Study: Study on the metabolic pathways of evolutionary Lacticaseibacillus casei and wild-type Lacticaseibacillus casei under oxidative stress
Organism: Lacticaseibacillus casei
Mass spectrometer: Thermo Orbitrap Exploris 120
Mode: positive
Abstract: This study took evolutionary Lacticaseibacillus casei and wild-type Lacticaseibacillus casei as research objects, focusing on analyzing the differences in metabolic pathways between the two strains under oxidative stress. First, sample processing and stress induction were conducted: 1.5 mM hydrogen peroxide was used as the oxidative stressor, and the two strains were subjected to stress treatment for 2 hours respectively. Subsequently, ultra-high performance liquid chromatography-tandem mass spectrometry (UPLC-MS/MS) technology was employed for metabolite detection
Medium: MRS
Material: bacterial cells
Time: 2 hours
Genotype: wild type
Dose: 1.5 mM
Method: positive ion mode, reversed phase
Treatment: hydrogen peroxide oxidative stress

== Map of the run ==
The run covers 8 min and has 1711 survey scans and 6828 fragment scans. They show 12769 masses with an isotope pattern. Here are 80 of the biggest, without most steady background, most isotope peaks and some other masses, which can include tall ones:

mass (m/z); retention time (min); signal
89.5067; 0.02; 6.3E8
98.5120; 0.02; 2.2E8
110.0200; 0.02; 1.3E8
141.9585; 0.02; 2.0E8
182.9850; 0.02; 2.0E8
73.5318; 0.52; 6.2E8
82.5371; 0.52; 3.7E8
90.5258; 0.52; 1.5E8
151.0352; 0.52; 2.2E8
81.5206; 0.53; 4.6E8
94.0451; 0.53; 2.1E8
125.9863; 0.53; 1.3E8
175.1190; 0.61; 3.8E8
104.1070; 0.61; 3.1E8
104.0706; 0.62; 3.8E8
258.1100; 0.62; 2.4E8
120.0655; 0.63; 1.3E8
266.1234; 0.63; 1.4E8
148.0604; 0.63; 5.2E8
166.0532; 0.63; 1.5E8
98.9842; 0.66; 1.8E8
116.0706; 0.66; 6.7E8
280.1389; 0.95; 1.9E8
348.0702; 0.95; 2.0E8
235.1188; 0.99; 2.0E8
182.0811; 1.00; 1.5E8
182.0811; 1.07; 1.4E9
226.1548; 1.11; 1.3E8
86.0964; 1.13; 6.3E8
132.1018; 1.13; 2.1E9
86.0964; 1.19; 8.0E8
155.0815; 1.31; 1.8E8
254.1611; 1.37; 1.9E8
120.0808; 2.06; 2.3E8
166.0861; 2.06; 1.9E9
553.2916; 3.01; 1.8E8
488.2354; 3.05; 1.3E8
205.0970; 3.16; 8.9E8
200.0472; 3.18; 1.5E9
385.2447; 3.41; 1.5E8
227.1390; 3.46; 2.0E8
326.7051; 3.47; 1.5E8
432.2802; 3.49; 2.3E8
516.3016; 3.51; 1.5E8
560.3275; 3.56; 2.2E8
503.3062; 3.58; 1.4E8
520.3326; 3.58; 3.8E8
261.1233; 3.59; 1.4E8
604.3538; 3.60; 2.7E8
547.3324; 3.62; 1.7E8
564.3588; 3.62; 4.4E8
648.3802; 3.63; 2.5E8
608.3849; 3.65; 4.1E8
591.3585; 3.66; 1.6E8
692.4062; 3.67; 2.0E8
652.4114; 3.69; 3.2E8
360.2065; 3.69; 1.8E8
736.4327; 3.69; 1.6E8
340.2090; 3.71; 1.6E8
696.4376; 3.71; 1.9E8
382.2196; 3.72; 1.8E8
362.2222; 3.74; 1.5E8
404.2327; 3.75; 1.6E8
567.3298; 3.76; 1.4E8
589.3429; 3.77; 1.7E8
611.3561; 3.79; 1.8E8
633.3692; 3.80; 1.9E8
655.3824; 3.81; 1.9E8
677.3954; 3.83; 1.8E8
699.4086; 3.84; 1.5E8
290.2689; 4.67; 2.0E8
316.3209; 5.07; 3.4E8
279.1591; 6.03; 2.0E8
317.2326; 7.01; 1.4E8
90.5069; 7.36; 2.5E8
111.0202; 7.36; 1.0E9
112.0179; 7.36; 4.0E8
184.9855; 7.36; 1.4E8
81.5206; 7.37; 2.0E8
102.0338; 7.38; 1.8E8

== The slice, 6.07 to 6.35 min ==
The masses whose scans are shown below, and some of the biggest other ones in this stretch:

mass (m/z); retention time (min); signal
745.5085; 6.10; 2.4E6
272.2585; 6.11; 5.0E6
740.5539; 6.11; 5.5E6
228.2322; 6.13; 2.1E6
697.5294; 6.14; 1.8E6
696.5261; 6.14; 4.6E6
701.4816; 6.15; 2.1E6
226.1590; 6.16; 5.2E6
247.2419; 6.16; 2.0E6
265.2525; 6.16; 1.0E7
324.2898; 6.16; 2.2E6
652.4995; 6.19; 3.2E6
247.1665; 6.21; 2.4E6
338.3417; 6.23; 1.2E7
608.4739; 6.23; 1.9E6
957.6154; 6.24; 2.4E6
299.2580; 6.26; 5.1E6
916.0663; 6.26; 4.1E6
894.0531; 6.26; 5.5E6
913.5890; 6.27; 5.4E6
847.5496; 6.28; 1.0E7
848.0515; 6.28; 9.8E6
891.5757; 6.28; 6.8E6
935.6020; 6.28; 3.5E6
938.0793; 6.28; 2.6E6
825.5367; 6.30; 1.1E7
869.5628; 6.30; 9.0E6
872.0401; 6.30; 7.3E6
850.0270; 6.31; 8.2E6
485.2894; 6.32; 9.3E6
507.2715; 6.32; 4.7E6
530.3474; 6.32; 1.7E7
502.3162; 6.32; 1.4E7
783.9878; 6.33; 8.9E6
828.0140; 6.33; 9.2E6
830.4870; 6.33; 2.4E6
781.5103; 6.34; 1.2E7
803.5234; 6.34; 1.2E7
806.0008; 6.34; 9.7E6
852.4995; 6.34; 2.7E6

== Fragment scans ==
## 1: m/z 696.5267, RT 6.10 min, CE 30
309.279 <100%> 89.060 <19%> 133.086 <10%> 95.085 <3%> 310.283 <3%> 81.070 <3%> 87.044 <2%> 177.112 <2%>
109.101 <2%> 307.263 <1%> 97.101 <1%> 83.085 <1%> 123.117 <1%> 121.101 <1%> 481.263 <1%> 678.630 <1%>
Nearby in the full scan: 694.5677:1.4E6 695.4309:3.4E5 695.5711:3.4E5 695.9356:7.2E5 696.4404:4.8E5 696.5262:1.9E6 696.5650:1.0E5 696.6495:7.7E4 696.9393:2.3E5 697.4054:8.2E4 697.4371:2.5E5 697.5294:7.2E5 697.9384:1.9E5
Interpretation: Tentatively CCCCCCCCC=CCCCCCCCC(=O)OCCOCCOCCOCCOCCOCCOCCOCCOCCO or a related isomer (C36H70O11, [M+NH4]+). Likely class: Fatty Acyls.
Peak formulas, by exact mass: 89.060 C4H9O2+ | 133.086 C6H13O3+ | 309.279 C20H37O2+

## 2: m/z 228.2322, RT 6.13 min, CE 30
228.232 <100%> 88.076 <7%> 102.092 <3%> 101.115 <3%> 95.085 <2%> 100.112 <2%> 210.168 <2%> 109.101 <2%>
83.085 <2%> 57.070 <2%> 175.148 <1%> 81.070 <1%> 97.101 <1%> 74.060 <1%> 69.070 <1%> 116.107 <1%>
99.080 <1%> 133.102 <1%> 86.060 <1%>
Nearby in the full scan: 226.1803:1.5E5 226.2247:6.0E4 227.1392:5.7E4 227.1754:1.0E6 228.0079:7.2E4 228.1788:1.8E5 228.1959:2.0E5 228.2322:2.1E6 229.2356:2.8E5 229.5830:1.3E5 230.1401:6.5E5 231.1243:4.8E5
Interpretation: [M+H]+ of C14H29NO; probably Tetradecanamide, CCCCCCCCCCCCCC(N)=O or a near isomer. Likely class: Fatty Acyls.
Peak formulas, by exact mass: 57.070 C4H9+ (loss of C10H21NO) | 69.070 C5H9+ (loss of C9H21NO) | 74.060 C3H8NO+ (loss of C11H22) | 81.070 C6H9+ | 83.085 C6H11+ (loss of C8H19NO) | 86.060 C4H8NO+ (loss of C10H22) | 88.076 C4H10NO+ (loss of C10H20) | 95.085 C7H11+ | 97.101 C7H13+ (loss of C7H17NO) | 99.080 C6H11O+ (loss of C8H19N) | 100.112 C6H14N+ (loss of C8H16O) | 102.092 C5H12NO+ (loss of C9H18) | 109.101 C8H13+ | 116.107 C6H14NO+ (loss of C8H16) | 228.232 C14H30NO+ precursor

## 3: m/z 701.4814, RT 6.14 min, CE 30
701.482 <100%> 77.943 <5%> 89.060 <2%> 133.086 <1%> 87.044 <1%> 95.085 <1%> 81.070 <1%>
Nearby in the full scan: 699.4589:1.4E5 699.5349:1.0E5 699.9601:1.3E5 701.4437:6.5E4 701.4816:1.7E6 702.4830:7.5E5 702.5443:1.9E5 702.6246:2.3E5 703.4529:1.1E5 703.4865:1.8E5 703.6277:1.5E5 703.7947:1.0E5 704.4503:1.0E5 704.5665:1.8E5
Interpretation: Appears at about the same time as scan 1, and the two masses fit one molecule, C36H70O11, as [M+NH4]+ there and [M+Na]+ here. So this ion is probably C36H70NaO11+.

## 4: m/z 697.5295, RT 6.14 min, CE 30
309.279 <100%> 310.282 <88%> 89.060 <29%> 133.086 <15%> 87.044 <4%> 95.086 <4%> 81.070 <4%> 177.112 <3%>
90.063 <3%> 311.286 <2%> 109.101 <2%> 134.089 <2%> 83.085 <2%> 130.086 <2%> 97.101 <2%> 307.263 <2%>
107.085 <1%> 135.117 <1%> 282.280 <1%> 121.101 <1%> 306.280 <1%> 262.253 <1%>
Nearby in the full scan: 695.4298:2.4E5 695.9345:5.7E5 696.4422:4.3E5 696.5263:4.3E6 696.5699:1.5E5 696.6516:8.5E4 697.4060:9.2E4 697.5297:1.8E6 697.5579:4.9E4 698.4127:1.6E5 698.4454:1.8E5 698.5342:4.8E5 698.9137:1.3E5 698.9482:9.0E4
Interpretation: Tentatively CCCCCCCCC=CCCCCCCCC(=O)OCCOCCOCCOCCOCCOCCOCCOCCOCCO or a related isomer (C36H70O11, [M+NH4]+). Likely class: Fatty Acyls. The selected precursor is its M+1 isotope peak.

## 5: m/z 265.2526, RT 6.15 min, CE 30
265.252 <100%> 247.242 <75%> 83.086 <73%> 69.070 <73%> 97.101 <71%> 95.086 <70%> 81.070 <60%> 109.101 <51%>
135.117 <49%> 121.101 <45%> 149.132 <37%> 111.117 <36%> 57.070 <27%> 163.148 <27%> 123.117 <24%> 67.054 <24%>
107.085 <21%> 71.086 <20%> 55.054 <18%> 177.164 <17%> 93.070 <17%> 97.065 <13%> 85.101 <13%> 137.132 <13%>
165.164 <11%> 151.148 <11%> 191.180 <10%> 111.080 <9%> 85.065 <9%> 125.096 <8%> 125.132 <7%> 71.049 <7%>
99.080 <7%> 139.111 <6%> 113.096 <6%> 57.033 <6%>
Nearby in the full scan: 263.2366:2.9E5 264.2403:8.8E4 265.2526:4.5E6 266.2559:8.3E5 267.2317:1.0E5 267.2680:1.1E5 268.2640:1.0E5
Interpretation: The ion is C18H33O+. Likely class: Fatty Acyls.
Peak formulas, by exact mass: 55.054 C4H7+ | 57.033 C3H5O+ | 57.070 C4H9+ | 67.054 C5H7+ (loss of C13H26O) | 69.070 C5H9+ (loss of C13H24O) | 71.049 C4H7O+ (loss of C14H26) | 71.086 C5H11+ (loss of C13H22O) | 81.070 C6H9+ (loss of C12H24O) | 83.086 C6H11+ (loss of C12H22O) | 85.065 C5H9O+ (loss of C13H24) | 85.101 C6H13+ (loss of C12H20O) | 93.070 C7H9+ (loss of C11H24O) | 95.086 C7H11+ (loss of C11H22O) | 97.065 C6H9O+ (loss of C12H24) | 97.101 C7H13+ (loss of C11H20O) | 99.080 C6H11O+ (loss of C12H22) | 107.085 C8H11+ (loss of C10H22O) | 109.101 C8H13+ (loss of C10H20O) | 111.080 C7H11O+ (loss of C11H22) | 111.117 C8H15+ (loss of C10H18O) | 113.096 C7H13O+ (loss of C11H20) | 121.101 C9H13+ (loss of C9H20O) | 123.117 C9H15+ (loss of C9H18O) | 125.096 C8H13O+ (loss of C10H20) | 125.132 C9H17+ (loss of C9H16O) | 135.117 C10H15+ (loss of C8H18O) | 137.132 C10H17+ (loss of C8H16O) | 139.111 C9H15O+ (loss of C9H18) | 149.132 C11H17+ (loss of C7H16O) | 151.148 C11H19+ (loss of C7H14O) | 163.148 C12H19+ (loss of C6H14O) | 165.164 C12H21+ (loss of C6H12O) | 177.164 C13H21+ (loss of C5H12O) | 191.180 C14H23+ (loss of C4H10O) | 247.242 C18H31+ (loss of H2O) | 265.252 C18H33O+ precursor

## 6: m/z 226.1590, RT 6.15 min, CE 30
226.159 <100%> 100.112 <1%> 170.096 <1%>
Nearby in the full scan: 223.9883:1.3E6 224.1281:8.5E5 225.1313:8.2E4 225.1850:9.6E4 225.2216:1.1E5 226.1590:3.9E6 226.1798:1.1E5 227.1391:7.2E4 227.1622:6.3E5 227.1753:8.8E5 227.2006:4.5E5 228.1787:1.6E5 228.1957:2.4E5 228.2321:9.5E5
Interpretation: The ion is C16H20N+.
Peak formulas, by exact mass: 100.112 C6H14N+ (loss of C10H6) | 170.096 C12H12N+ (loss of C4H8) | 226.159 C16H20N+ precursor

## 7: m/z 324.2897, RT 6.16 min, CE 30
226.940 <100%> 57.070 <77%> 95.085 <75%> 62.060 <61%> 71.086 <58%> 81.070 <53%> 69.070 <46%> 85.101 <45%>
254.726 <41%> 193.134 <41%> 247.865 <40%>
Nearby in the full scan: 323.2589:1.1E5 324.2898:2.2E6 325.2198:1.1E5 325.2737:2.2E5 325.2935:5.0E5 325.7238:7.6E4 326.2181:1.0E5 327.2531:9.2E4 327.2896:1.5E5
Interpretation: N-acylethanolamine; NAE 18:2; C20H37NO2; [M+H]+. The chain is known only by its carbons and double bonds.
Peak formulas, by exact mass: 57.070 C4H9+ | 62.060 C2H8NO+ | 69.070 C5H9+ | 71.086 C5H11+ | 81.070 C6H9+ | 85.101 C6H13+ | 95.085 C7H11+

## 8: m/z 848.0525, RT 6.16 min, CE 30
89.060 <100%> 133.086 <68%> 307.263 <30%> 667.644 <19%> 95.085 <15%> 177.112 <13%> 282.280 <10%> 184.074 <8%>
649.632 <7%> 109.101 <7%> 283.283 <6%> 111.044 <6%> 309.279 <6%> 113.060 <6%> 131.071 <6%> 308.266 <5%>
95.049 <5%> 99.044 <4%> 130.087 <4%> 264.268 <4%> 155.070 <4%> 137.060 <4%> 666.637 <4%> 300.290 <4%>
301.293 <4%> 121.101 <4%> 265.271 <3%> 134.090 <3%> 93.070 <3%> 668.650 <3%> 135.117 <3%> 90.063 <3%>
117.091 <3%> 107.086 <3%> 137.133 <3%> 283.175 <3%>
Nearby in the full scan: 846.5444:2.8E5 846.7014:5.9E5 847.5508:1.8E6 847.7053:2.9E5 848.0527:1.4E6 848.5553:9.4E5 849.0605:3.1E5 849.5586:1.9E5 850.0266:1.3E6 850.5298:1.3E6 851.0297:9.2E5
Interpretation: Small ions: 133.086 C6H13O3+, 131.071 C6H11O3+, 113.060 C6H9O2+, 111.044 C6H7O2+, 109.101 C8H13+, 95.085 C7H11+, 95.049 C6H7O+, 89.060 C4H9O2+. Possible markers: 133.086 (polyethylene glycol unit), 89.060 (polyethylene glycol unit). The spectrum may be mixed.

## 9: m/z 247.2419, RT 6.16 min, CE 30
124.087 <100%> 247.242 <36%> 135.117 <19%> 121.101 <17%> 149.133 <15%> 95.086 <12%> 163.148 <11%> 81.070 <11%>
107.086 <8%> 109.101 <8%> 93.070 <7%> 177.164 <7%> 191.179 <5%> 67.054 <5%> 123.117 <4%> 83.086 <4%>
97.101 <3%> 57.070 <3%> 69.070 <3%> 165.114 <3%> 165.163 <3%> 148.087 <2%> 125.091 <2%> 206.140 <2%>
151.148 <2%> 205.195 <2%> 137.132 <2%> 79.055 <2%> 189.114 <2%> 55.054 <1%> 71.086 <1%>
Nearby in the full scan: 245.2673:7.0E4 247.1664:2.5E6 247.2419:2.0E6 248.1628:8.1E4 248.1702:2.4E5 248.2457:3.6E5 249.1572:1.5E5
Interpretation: Elutes with scan 5, whose fragments include this mass, so it may be a piece formed before the scan. Going by this scan only: The ion is C18H31+. The spectrum may be mixed.

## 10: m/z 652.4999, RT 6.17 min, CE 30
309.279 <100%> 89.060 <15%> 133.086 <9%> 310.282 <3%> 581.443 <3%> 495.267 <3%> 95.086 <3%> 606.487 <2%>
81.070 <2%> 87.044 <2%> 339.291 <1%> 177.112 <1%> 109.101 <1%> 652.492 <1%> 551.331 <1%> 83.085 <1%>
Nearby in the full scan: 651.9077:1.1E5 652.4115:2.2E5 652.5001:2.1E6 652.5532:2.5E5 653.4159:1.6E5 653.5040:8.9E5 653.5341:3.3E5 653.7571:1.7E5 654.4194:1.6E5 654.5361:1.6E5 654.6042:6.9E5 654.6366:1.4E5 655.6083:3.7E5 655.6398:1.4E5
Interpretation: Tentatively CCCCCCCCC=CCCCCCCCC(=O)OCCOCCOCCOCCOCCOCCOCCOCCO or a related isomer (C34H66O10, [M+NH4]+). Likely class: Fatty Acyls.
Peak formulas, by exact mass: 309.279 C20H37O2+ | 652.492 C34H70NO10+ precursor

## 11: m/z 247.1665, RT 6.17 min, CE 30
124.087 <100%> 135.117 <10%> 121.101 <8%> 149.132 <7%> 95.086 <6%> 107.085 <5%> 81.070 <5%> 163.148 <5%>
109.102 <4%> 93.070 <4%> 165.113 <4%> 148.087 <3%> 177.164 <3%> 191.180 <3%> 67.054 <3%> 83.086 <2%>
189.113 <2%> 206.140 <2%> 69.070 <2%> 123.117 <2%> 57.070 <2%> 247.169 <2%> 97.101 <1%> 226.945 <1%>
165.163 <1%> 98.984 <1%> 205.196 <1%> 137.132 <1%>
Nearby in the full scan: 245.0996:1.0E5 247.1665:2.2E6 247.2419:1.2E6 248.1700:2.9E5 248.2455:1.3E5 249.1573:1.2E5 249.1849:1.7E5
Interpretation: The ion is C12H19N6+.
Peak formulas, by exact mass: 81.070 C6H9+ (loss of C6H10N6) | 95.086 C7H11+ (loss of C5H8N6) | 107.085 C8H11+ (loss of C4H8N6) | 109.102 C8H13+ (loss of C4H6N6) | 124.087 C6H10N3+ (loss of C6H9N3) | 247.169 C12H19N6+ precursor

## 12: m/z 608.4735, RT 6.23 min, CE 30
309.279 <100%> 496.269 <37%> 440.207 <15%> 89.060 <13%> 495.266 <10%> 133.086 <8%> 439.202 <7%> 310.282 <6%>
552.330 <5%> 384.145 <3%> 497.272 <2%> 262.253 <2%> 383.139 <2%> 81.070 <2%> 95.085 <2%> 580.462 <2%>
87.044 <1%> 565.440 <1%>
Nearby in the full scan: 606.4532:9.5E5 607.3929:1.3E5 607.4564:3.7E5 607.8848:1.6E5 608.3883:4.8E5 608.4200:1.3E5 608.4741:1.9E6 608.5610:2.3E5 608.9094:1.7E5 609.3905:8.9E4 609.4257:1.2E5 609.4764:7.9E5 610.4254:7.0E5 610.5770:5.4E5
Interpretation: Likely formula C32H62O9 ([M+NH4]+, ion C32H66NO9+).
Chance of each structure for C32H62O9 [M+NH4]+: CCCCCCCCC=CCCCCCCCC(=O)OCCOCCOCCOCCOCCOCCOCCO (in silico) (0.18) | something else (0.82)
Peak formulas, by exact mass: 309.279 C20H37O2+

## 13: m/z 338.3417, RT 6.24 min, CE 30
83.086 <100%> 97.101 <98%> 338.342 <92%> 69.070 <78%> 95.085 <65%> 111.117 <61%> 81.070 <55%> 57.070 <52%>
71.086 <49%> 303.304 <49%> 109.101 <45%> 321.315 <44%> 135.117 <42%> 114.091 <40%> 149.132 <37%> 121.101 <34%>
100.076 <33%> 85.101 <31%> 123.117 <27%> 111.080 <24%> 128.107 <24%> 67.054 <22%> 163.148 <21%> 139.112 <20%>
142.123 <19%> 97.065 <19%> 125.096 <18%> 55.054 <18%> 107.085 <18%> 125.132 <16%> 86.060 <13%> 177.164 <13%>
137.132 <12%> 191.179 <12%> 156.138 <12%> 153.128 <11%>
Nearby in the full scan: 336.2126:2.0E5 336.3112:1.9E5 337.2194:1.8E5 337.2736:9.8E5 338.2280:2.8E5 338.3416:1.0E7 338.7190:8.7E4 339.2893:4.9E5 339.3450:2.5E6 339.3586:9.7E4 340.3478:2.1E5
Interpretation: Likely formula C22H43NO ([M+H]+, ion C22H44NO+). Likely class: Fatty Acyls.
Peak formulas, by exact mass: 55.054 C4H7+ | 57.070 C4H9+ | 67.054 C5H7+ | 69.070 C5H9+ | 71.086 C5H11+ | 81.070 C6H9+ | 83.086 C6H11+ | 85.101 C6H13+ | 86.060 C4H8NO+ | 95.085 C7H11+ | 97.065 C6H9O+ | 97.101 C7H13+ | 100.076 C5H10NO+ | 107.085 C8H11+ | 109.101 C8H13+ | 111.080 C7H11O+ | 111.117 C8H15+ | 114.091 C6H12NO+ | 121.101 C9H13+ | 123.117 C9H15+ | 125.096 C8H13O+ | 125.132 C9H17+ | 128.107 C7H14NO+ | 135.117 C10H15+ | 137.132 C10H17+ | 139.112 C9H15O+ (loss of C13H29N) | 142.123 C8H16NO+ (loss of C14H28) | 149.132 C11H17+ | 153.128 C10H17O+ (loss of C12H27N) | 156.138 C9H18NO+ (loss of C13H26) | 163.148 C12H19+ | 177.164 C13H21+ | 303.304 C22H39+ (loss of H2O + NH3) | 321.315 C22H41O+ (loss of NH3) | 338.342 C22H44NO+ precursor

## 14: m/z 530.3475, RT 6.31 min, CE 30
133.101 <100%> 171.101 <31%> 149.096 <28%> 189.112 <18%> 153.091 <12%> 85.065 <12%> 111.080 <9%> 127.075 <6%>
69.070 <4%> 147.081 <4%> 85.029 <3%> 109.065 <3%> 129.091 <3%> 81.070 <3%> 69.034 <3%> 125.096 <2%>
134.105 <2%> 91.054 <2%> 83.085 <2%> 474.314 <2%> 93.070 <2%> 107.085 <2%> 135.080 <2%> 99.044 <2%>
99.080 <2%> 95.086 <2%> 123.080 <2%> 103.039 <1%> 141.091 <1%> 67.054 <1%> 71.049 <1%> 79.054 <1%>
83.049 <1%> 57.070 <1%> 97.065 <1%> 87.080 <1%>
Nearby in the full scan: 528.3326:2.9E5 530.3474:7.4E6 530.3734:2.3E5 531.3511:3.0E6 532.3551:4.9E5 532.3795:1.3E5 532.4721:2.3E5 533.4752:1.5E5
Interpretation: The ion is C31H48NO6+. Likely class: Benzene and substituted derivatives.
Peak formulas, by exact mass: 69.070 C5H9+ | 85.065 C5H9O+ | 111.080 C7H11O+ | 127.075 C7H11O2+ | 133.101 C10H13+ | 149.096 C10H13O+ | 153.091 C9H13O2+ | 171.101 C9H15O3+ | 189.112 C9H17O4+

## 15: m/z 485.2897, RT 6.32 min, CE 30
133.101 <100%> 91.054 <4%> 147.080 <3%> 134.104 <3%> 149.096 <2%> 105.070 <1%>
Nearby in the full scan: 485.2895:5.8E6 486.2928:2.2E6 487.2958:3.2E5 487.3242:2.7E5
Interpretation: Level 3: C29H40O6 | [M+H]+ | CCCc1ccc(C2OC(C(O)CO)C3OC(c4ccc(CCC)cc4)OC(CCC)C3O2)cc1 or isomer. Belongs to Benzenoids / Benzene and substituted derivatives.
Peak formulas, by exact mass: 91.054 C7H7+ | 105.070 C8H9+ | 133.101 C10H13+ | 147.080 C10H11O+ | 149.096 C10H13O+

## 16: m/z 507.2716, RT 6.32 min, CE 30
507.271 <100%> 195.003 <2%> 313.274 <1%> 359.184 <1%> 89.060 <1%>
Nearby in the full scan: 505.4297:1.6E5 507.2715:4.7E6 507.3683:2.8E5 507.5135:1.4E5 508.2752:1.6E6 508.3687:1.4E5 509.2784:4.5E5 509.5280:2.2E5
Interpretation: Appears at about the same time as scan 15, and the two masses fit one molecule, C29H40O6, as [M+H]+ there and [M+Na]+ here. The ion is then C29H40NaO6+.

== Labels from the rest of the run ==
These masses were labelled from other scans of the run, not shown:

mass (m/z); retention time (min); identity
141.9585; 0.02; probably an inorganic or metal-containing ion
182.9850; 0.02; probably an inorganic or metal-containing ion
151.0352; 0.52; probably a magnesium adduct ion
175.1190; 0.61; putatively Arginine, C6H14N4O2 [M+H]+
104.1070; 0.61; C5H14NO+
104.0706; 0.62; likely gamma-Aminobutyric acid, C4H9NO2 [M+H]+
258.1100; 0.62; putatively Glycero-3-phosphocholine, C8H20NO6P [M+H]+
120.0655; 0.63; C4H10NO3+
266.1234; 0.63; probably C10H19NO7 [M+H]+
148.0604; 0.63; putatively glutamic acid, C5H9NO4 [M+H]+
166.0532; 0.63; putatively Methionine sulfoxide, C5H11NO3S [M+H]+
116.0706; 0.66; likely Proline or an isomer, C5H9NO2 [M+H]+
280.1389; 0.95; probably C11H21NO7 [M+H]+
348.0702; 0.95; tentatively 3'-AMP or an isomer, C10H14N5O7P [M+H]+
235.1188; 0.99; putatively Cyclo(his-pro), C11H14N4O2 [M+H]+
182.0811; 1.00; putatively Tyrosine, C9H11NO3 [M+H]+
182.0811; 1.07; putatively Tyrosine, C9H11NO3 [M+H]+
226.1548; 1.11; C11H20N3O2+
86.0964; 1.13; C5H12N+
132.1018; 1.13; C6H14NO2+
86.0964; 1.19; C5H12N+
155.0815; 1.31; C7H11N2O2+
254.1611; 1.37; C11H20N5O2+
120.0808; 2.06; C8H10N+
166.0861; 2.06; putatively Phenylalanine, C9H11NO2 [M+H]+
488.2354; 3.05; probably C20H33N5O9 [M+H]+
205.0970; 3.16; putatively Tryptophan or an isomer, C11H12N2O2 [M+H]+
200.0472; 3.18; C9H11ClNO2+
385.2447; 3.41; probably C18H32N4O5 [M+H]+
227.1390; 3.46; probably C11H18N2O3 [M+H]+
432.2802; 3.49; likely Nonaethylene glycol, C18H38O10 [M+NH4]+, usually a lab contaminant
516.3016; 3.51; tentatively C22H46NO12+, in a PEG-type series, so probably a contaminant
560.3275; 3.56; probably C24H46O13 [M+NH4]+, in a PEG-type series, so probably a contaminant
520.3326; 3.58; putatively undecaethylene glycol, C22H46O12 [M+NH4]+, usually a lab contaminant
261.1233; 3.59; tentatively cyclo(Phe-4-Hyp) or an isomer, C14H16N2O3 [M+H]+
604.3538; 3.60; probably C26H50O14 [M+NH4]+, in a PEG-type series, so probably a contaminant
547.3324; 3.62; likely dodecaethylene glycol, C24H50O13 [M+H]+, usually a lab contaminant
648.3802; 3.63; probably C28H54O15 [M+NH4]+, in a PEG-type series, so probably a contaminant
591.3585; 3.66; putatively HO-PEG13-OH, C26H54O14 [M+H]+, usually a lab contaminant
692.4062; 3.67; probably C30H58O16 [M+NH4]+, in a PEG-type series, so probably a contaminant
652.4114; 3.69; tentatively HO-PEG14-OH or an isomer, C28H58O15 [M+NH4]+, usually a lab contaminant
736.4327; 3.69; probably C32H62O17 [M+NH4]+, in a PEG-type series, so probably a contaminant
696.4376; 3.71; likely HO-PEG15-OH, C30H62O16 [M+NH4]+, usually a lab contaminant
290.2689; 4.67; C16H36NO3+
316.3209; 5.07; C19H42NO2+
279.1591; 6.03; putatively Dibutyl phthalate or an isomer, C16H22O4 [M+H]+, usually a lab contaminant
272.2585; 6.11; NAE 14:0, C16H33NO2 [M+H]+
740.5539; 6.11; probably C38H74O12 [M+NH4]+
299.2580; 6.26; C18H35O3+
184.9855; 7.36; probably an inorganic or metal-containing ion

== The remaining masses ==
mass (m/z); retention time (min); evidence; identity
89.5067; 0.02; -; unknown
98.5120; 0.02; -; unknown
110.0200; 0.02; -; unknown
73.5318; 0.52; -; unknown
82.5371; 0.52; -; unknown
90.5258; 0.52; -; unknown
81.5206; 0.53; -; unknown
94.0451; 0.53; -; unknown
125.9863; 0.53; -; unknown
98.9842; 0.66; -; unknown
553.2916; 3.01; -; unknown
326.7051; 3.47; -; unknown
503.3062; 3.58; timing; probably [M+H]+ of the molecule that gives 520.3326 (putatively undecaethylene glycol), usually a lab contaminant
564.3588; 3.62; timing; probably [M+NH4]+ of the molecule that gives 547.3324 (likely dodecaethylene glycol), usually a lab contaminant
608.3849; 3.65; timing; probably [M+NH4]+ of the molecule that gives 591.3585 (putatively HO-PEG13-OH), usually a lab contaminant
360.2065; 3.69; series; probably an ethoxylated polymer, one of a series 44.026 Da apart in neutral mass
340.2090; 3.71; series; probably an ethoxylated polymer, one of a series 44.026 Da apart in neutral mass
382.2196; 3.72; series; probably an ethoxylated polymer, one of a series 44.026 Da apart in neutral mass
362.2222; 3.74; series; probably an ethoxylated polymer, one of a series 44.026 Da apart in neutral mass
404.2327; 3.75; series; probably an ethoxylated polymer, one of a series 44.026 Da apart in neutral mass
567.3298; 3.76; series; probably an ethoxylated polymer, one of a series 44.026 Da apart in neutral mass
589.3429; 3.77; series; probably an ethoxylated polymer, one of a series 44.026 Da apart in neutral mass
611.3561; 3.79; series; probably an ethoxylated polymer, one of a series 44.026 Da apart in neutral mass
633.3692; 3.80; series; probably an ethoxylated polymer, one of a series 44.026 Da apart in neutral mass
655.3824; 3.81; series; probably an ethoxylated polymer, one of a series 44.026 Da apart in neutral mass
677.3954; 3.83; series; probably an ethoxylated polymer, one of a series 44.026 Da apart in neutral mass
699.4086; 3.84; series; probably an ethoxylated polymer, one of a series 44.026 Da apart in neutral mass
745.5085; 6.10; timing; probably [M+Na]+ of the molecule that gives 740.5539 (C38H74O12)
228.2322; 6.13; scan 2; likely Tetradecanamide or an isomer, C14H29NO [M+H]+, usually a lab contaminant
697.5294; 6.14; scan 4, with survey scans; probably an isotope peak of 696.5261
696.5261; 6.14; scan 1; tentatively CCCCCCCCC=CCCCCCCCC(=O)OCCOCCOCCOCCOCCOCCOCCOCCOCCO or an isomer, C36H70O11 [M+NH4]+, usually a lab contaminant
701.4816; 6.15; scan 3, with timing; probably [M+Na]+ of the molecule that gives 696.5261 (C36H70O11), usually a lab contaminant
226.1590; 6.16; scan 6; C16H20N+
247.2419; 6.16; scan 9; probably C18H31+ (the spectrum may be mixed)
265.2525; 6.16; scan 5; C18H33O+
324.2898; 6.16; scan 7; NAE 18:2, C20H37NO2 [M+H]+
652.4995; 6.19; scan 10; tentatively CCCCCCCCC=CCCCCCCCC(=O)OCCOCCOCCOCCOCCOCCOCCOCCO or an isomer, C34H66O10 [M+NH4]+, usually a lab contaminant
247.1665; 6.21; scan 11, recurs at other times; C12H19N6+ (perhaps background, or a peak's tail)
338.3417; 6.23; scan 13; probably C22H43NO [M+H]+
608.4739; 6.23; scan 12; probably C32H62O9 [M+NH4]+
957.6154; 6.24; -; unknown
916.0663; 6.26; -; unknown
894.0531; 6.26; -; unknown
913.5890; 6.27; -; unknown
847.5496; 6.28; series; probably an ethoxylated polymer, one of a series 44.026 Da apart in neutral mass
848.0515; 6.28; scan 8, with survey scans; probably an isotope peak of 847.5496
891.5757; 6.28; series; probably an ethoxylated polymer, one of a series 44.026 Da apart in neutral mass
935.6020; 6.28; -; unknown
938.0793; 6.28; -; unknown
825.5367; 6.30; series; probably an ethoxylated polymer, one of a series 44.026 Da apart in neutral mass
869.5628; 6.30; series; probably an ethoxylated polymer, one of a series 44.026 Da apart in neutral mass
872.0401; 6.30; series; probably an ethoxylated polymer, one of a series 44.026 Da apart in neutral mass
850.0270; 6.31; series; probably an ethoxylated polymer, one of a series 44.026 Da apart in neutral mass
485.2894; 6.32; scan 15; tentatively CCCc1ccc(C2OC(C(O)CO)C3OC(c4ccc(CCC)cc4)OC(CCC)C3O2)cc1 or an isomer, C29H40O6 [M+H]+
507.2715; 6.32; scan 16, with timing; probably [M+Na]+ of the molecule that gives 485.2894 (C29H40O6)
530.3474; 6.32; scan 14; C31H48NO6+
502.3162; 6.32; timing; probably [M+NH4]+ of the molecule that gives 485.2894 (C29H40O6)
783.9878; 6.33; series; probably an ethoxylated polymer, one of a series 44.026 Da apart in neutral mass
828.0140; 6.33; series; probably an ethoxylated polymer, one of a series 44.026 Da apart in neutral mass
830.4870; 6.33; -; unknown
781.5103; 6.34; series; probably an ethoxylated polymer, one of a series 44.026 Da apart in neutral mass
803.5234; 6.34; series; probably an ethoxylated polymer, one of a series 44.026 Da apart in neutral mass
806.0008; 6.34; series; probably an ethoxylated polymer, one of a series 44.026 Da apart in neutral mass
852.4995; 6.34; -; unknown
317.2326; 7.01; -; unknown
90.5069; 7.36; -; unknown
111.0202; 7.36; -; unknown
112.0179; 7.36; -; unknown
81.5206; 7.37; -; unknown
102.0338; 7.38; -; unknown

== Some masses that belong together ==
- At 3.58 min, 2 masses probably come from one molecule, putatively undecaethylene glycol (C22H46O12), usually a lab contaminant: 520.3326 [M+NH4]+ and 503.3062 [M+H]+.
- At 3.62 min, 2 masses probably come from one molecule, likely dodecaethylene glycol (C24H50O13), usually a lab contaminant: 547.3324 [M+H]+ and 564.3588 [M+NH4]+.
- At 3.66 min, 2 masses probably come from one molecule, putatively HO-PEG13-OH (C26H54O14), usually a lab contaminant: 591.3585 [M+H]+ and 608.3849 [M+NH4]+.
- At 6.11 min, 2 masses probably come from one molecule, C38H74O12: 740.5539 [M+NH4]+ and 745.5085 [M+Na]+.
- At 6.14 min, 2 masses probably come from one molecule, tentatively CCCCCCCCC=CCCCCCCCC(=O)OCCOCCOCCOCCOCCOCCOCCOCCOCCO or an isomer (C36H70O11), usually a lab contaminant: 696.5261 [M+NH4]+ and 701.4816 [M+Na]+.
- At 6.32 min, 3 masses probably come from one molecule, tentatively CCCc1ccc(C2OC(C(O)CO)C3OC(c4ccc(CCC)cc4)OC(CCC)C3O2)cc1 or an isomer (C29H40O6): 485.2894 [M+H]+, 507.2715 [M+Na]+ and 502.3162 [M+NH4]+.